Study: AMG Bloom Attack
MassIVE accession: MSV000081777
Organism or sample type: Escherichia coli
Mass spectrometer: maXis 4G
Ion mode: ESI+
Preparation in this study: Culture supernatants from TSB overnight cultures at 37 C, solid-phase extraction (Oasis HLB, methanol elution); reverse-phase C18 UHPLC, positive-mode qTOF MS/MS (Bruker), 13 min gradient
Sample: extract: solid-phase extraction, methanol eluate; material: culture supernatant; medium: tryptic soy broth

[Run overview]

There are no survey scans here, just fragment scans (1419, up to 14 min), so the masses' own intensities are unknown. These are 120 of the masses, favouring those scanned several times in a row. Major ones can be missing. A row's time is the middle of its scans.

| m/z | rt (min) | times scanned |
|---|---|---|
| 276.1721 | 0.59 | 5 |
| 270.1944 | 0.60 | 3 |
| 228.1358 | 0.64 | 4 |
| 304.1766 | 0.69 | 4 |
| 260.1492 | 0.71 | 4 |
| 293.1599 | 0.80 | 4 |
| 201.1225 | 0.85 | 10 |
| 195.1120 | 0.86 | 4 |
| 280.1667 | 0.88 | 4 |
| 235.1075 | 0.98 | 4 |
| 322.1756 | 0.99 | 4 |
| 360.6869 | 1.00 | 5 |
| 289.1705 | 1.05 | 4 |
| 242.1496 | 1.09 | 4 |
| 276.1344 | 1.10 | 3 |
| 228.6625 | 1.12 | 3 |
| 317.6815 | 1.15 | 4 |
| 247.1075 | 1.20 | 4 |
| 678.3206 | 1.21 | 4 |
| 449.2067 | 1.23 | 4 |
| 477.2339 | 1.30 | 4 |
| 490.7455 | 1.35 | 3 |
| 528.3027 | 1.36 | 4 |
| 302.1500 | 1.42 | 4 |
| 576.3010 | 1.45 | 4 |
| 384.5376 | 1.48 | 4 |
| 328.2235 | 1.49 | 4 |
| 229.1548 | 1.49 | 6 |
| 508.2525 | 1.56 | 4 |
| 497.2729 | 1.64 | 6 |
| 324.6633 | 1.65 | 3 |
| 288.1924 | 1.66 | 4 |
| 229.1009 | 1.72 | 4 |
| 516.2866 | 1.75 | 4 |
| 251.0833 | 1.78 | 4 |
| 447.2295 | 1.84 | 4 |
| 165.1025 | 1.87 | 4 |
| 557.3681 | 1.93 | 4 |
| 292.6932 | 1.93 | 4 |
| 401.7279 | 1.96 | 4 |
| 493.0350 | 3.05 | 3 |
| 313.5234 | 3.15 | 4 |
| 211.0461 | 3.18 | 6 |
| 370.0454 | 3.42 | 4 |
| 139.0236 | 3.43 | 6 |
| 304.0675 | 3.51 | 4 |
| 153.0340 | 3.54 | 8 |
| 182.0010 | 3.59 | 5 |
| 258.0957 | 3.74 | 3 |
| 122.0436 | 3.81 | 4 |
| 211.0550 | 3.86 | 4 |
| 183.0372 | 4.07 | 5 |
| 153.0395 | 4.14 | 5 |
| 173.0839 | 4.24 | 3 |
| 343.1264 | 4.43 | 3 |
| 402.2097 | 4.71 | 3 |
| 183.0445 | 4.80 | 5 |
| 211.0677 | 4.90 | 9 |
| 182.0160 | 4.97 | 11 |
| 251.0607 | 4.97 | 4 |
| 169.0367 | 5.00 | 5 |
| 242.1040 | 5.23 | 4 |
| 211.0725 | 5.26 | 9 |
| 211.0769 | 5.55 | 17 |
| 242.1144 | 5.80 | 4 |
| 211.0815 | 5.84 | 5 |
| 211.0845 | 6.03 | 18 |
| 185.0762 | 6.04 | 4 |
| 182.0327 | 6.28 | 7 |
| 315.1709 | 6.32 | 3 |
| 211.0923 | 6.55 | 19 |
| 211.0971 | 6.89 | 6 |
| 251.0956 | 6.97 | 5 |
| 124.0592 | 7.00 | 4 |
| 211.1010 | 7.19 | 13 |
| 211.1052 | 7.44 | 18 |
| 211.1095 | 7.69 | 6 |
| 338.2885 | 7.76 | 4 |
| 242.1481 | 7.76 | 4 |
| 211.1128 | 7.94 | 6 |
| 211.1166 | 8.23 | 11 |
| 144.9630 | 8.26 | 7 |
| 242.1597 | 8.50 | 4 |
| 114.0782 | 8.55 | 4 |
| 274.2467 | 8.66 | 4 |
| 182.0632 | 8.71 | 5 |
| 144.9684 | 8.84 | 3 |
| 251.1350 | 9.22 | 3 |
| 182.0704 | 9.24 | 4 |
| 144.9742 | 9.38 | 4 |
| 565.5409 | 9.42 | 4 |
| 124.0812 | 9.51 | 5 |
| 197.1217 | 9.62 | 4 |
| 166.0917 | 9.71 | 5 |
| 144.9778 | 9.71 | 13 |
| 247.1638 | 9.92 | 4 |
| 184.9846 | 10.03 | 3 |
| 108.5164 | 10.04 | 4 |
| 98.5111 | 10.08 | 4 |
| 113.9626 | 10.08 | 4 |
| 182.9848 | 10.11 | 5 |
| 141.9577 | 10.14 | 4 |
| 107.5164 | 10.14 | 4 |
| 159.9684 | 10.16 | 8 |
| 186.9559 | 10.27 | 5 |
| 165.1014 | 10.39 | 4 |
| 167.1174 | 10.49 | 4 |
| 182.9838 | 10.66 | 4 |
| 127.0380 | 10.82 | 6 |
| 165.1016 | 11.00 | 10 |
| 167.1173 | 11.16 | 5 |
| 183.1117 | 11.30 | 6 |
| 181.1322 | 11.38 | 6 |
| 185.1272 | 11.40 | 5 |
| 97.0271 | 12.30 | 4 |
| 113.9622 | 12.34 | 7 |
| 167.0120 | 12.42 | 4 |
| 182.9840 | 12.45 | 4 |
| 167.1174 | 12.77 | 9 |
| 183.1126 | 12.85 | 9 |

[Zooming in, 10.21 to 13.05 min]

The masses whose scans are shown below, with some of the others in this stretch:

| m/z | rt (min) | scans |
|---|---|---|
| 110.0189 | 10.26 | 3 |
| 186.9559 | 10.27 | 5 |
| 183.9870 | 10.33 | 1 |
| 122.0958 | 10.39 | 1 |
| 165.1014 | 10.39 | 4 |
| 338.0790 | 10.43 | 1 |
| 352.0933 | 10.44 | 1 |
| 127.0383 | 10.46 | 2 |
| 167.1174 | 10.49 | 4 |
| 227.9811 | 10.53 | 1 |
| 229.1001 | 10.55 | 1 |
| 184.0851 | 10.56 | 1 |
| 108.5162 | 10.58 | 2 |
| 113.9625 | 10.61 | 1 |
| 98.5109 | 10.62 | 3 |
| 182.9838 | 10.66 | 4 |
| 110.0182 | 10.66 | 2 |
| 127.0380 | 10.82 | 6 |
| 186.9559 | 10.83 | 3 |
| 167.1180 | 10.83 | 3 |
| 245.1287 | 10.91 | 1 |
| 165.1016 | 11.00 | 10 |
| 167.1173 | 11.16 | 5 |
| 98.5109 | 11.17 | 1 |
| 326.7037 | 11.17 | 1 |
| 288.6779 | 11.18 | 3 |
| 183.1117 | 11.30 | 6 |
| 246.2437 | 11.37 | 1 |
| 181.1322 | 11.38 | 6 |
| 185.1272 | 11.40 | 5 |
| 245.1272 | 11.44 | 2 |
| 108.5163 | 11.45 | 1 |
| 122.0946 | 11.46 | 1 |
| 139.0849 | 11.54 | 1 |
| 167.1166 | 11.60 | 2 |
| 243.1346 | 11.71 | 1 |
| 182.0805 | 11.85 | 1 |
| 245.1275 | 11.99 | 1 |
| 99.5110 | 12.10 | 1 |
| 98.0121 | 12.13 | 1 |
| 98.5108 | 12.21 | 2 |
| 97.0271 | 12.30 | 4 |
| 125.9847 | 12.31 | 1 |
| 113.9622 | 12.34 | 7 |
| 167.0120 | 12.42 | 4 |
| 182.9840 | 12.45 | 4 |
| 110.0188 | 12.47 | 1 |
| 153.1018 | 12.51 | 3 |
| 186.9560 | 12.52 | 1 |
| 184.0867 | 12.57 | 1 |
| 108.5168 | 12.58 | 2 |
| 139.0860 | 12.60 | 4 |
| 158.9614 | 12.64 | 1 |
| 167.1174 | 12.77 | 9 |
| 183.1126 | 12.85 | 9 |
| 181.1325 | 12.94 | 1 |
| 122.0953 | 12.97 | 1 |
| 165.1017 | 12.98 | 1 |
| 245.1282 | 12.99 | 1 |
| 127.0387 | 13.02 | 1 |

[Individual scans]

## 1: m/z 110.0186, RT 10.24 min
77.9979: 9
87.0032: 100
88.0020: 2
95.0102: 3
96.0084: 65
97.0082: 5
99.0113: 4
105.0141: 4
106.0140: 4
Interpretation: Reads as inorganic or metal-containing ion. (p = 0.81)

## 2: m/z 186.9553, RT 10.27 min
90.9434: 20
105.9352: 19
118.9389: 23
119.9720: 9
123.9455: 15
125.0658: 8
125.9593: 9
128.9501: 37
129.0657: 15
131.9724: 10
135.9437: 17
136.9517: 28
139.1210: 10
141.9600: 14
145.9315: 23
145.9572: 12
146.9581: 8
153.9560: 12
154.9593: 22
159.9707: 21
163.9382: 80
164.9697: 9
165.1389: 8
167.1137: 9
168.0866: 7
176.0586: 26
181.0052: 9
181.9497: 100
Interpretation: Reads as inorganic or metal-containing ion. (p = 0.80)

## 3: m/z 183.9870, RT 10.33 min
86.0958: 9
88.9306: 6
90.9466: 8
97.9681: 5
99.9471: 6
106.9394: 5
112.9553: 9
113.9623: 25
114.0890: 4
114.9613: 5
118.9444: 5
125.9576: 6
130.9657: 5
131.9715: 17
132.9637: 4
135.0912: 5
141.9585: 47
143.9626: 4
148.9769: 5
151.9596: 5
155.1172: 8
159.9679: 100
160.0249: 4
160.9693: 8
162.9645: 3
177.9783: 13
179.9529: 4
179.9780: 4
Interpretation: Reads as inorganic or metal-containing ion. (p = 0.80)

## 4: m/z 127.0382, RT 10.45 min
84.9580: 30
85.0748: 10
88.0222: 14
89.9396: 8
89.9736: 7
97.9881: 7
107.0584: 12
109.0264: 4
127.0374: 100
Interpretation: Best ion formula, uncertain: C6H7O3+. This scan alone may not settle the call.

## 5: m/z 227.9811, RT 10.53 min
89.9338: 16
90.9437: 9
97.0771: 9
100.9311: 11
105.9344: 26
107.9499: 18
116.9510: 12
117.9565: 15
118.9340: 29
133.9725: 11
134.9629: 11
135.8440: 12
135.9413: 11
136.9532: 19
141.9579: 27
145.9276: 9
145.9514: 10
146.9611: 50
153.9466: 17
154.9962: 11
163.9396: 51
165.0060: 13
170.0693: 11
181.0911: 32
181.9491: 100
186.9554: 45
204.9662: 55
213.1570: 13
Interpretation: Reads as inorganic or metal-containing ion. This scan alone may not settle the call. (p = 0.78)

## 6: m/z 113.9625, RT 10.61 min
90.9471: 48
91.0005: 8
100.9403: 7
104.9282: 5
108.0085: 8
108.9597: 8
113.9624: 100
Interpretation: Reads as inorganic or metal-containing ion. (p = 0.80)

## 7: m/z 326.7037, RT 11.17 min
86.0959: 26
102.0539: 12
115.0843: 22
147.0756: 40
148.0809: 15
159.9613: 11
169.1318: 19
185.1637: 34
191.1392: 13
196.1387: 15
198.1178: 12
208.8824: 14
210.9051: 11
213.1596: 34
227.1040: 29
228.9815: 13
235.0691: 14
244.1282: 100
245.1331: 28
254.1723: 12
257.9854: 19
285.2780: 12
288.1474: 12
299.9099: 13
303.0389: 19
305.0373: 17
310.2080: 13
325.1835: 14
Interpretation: Low-mass fragments fit 102.0539 C4H8NO2+, 86.0959 C5H12N+. Often a marker: 86.0959 (leucine or isoleucine immonium); isomers are possible.

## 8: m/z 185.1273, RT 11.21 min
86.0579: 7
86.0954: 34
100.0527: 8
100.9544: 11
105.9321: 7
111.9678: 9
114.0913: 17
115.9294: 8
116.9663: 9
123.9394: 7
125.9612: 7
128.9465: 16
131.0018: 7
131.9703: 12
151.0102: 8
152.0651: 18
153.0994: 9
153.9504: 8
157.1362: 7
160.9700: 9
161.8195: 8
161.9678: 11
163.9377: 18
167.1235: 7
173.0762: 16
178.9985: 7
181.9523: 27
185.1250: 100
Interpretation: Losses from the precursor: CH4O to 153.0994. Low-mass fragments fit 86.0954 C5H12N+. Often a marker: 86.0954 (leucine or isoleucine immonium); isomers are possible.

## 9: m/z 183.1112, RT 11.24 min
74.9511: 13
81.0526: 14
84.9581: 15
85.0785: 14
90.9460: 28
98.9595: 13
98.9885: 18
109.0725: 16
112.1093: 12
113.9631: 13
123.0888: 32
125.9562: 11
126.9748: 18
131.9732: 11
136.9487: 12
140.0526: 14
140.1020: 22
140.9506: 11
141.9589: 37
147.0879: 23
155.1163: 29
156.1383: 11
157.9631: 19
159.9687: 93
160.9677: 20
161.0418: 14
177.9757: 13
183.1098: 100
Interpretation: Losses from the precursor: CO to 155.1163, C2H4O2 to 123.0888.

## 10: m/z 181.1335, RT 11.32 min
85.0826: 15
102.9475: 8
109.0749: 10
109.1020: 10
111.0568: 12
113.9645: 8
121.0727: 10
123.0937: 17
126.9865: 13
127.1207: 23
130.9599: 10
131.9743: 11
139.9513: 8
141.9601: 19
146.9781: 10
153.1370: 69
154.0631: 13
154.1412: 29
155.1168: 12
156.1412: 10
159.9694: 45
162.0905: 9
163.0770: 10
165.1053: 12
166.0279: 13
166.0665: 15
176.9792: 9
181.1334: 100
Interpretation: Best ion formula, uncertain: C10H17N2O+.

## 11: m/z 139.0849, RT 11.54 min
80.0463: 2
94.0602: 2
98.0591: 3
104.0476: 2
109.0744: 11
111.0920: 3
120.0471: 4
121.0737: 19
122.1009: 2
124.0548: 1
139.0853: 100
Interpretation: Losses from the precursor: H2O to 121.0737, CH2O to 109.0744.

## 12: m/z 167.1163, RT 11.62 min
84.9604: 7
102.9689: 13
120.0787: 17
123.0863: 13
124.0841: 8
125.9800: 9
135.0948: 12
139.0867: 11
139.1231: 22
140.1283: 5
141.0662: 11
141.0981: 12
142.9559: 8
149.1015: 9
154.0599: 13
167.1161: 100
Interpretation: Best ion formula, uncertain: C9H15N2O+. This scan alone may not settle the call.

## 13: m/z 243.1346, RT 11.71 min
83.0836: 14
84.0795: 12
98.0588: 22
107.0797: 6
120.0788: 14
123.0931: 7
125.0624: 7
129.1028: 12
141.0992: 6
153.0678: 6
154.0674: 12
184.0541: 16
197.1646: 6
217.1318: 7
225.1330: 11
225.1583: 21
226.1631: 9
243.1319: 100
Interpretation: Low-mass fragments fit 107.0797 C3H11N2O2+, 84.0795 C5H10N+, 83.0836 C6H11+. Often a marker: 84.0795 (lysine or pipecolate immonium); isomers are possible.

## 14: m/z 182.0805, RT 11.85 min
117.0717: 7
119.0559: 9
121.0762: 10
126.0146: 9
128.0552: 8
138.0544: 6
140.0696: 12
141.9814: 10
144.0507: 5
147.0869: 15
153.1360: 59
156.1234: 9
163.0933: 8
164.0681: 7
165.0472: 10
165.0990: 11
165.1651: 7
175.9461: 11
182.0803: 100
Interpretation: Best ion formula, uncertain: C9H12NO3+. This scan alone may not settle the call.

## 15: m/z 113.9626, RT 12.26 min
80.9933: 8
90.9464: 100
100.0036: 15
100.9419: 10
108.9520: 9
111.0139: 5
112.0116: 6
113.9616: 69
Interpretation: Probably not a sample metabolite as such: iron adduct ion, FeC2H4NO+. This scan alone may not settle the call. (p = 0.92)

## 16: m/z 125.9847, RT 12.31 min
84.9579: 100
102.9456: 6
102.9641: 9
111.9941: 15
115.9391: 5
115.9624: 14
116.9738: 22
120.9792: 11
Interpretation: Probably not a sample metabolite as such: calcium adduct ion, CaC3H4NO2+. (p = 0.89)

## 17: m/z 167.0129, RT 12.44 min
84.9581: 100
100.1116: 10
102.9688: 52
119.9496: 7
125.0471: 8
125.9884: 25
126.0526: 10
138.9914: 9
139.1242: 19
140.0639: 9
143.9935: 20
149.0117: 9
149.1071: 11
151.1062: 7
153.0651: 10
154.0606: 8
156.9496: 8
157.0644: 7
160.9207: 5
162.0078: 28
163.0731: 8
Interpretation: Probably not a sample metabolite as such: manganese adduct ion, MnC6H10NO+. (p = 0.63)

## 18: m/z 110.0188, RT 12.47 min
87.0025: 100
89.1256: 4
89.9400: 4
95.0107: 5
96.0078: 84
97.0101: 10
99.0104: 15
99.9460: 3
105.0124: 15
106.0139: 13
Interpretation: Reads as inorganic or metal-containing ion. This scan alone may not settle the call. (p = 0.80)

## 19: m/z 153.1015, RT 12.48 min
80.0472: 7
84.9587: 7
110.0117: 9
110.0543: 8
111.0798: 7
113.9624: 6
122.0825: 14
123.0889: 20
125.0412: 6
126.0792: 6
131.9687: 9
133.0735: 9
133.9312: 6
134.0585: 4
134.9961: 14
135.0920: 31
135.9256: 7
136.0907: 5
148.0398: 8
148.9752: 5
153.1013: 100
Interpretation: The ion is C8H13N2O+. This scan alone may not settle the call.

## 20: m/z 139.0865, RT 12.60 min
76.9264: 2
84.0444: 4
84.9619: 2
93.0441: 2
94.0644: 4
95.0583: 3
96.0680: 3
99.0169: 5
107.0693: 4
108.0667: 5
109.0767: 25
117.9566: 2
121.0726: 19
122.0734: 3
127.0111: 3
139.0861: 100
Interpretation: C7H11N2O+; most likely C7H10N2O as [M+H]+. No structure assigned. This scan alone may not settle the call. (p = 0.80).
Peak formulas, by exact mass: 139.0861: precursor | 109.0767: C6H9N2+ loss of CH2O | 94.0644: C6H8N+ loss of CH3NO | 93.0441: C5H5N2+ loss of C2H6O | 84.0444: C4H6NO+ loss of C3H5N

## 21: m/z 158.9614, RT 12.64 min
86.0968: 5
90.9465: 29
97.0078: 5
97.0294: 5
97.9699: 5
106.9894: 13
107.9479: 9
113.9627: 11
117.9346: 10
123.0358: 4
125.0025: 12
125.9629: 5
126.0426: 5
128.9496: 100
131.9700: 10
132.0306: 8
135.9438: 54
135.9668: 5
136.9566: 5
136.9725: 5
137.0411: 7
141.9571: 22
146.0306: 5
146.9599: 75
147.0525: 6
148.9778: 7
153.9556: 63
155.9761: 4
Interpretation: Reads as salt cluster ion. (p = 0.80)

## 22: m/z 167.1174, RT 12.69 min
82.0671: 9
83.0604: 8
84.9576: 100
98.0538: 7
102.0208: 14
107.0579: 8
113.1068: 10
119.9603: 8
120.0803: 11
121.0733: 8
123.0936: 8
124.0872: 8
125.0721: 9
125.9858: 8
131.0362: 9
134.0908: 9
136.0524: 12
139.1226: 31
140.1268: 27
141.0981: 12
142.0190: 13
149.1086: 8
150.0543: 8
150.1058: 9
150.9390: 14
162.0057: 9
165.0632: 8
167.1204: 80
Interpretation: Losses from the precursor: CO to 139.1226. Low-mass fragments fit 125.0721 C6H9N2O+, 113.1068 C6H13N2+, 83.0604 C4H7N2+.

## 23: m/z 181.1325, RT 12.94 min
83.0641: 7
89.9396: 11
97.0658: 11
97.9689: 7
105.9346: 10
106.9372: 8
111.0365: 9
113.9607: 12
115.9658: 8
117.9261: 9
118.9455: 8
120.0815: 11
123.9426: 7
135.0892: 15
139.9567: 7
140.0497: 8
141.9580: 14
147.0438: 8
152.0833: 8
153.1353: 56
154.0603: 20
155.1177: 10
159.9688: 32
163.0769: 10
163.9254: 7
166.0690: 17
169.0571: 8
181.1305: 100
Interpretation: Losses from the precursor: C2H6O to 135.0892.

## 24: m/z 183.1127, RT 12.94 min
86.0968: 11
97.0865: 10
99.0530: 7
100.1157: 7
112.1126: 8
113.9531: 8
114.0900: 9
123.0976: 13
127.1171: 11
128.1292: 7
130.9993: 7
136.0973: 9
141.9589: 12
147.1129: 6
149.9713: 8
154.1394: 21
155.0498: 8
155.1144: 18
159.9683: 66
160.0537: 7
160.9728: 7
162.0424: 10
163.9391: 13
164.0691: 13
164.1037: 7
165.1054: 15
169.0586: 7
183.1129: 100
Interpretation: Best ion formula, uncertain: C9H15N2O2+. This scan alone may not settle the call.

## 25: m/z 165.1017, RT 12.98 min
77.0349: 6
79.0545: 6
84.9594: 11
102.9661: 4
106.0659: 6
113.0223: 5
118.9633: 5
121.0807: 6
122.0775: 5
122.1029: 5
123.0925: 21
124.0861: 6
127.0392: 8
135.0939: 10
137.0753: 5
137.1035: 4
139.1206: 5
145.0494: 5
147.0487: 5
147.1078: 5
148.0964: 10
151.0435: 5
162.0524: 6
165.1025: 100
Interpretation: Best ion formula, uncertain: C9H13N2O+. This scan alone may not settle the call.

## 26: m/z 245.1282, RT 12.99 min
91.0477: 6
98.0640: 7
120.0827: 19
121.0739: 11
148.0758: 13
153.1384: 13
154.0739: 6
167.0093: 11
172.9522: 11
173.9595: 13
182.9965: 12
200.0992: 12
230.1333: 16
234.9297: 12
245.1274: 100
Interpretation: The ion is C14H17N2O2+. This scan alone may not settle the call.

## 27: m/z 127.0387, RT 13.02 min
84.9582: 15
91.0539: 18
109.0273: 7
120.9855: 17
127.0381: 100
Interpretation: Best ion formula, uncertain: C6H7O3+. This scan alone may not settle the call.

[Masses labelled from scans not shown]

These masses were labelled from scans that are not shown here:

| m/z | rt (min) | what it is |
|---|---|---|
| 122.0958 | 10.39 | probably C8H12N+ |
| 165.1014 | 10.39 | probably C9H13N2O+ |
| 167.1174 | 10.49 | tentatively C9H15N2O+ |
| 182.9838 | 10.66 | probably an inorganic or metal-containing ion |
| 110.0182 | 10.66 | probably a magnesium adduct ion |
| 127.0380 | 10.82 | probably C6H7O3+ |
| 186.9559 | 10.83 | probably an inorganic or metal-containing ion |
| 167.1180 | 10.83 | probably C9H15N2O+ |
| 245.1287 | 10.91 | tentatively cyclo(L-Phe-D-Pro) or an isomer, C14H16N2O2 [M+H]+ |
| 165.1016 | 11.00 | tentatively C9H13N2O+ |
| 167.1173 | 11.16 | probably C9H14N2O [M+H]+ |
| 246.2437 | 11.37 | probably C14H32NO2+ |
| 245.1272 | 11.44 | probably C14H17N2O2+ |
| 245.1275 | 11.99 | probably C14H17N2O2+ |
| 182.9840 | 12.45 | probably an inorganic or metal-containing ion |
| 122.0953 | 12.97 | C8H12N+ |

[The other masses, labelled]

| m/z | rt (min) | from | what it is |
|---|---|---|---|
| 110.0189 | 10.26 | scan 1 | probably an inorganic or metal-containing ion |
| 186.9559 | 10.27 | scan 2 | probably an inorganic or metal-containing ion |
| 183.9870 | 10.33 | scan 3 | probably an inorganic or metal-containing ion |
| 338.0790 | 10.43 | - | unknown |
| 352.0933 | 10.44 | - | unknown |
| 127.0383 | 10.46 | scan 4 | tentatively C6H7O3+ |
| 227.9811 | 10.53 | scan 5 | probably an inorganic or metal-containing ion |
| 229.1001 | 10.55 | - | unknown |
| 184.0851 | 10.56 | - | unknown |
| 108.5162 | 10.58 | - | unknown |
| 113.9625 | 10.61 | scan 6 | probably an inorganic or metal-containing ion |
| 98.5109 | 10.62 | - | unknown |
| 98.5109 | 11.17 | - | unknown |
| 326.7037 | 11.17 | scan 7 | unknown |
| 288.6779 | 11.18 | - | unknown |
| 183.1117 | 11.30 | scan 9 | unknown |
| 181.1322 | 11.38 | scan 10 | tentatively C10H17N2O+ |
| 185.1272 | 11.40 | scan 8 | unknown |
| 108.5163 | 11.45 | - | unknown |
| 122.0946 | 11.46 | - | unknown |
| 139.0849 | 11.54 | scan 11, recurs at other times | unknown (perhaps background, or a peak's tail) |
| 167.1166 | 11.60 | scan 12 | tentatively C9H15N2O+ |
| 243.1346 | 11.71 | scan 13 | unknown |
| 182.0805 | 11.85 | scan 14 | tentatively C9H12NO3+ |
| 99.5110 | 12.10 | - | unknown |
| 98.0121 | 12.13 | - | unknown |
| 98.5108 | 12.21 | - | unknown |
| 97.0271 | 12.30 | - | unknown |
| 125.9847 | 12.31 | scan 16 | probably a calcium adduct ion |
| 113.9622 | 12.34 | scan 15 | probably an iron adduct ion |
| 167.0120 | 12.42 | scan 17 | probably a manganese adduct ion |
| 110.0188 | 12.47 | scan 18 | probably an inorganic or metal-containing ion |
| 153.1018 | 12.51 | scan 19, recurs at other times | probably C8H13N2O+ (perhaps background, or a peak's tail) |
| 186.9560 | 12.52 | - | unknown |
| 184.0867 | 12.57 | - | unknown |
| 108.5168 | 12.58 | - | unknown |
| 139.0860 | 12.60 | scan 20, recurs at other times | probably C7H10N2O [M+H]+ (perhaps background, or a peak's tail) |
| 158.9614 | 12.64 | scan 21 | probably a salt cluster ion |
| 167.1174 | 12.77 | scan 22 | unknown |
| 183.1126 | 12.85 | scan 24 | tentatively C9H15N2O2+ |
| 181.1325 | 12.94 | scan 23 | unknown |
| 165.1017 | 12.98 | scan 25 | tentatively C9H13N2O+ |
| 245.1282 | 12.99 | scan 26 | probably C14H17N2O2+ |
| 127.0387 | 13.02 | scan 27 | tentatively C6H7O3+ |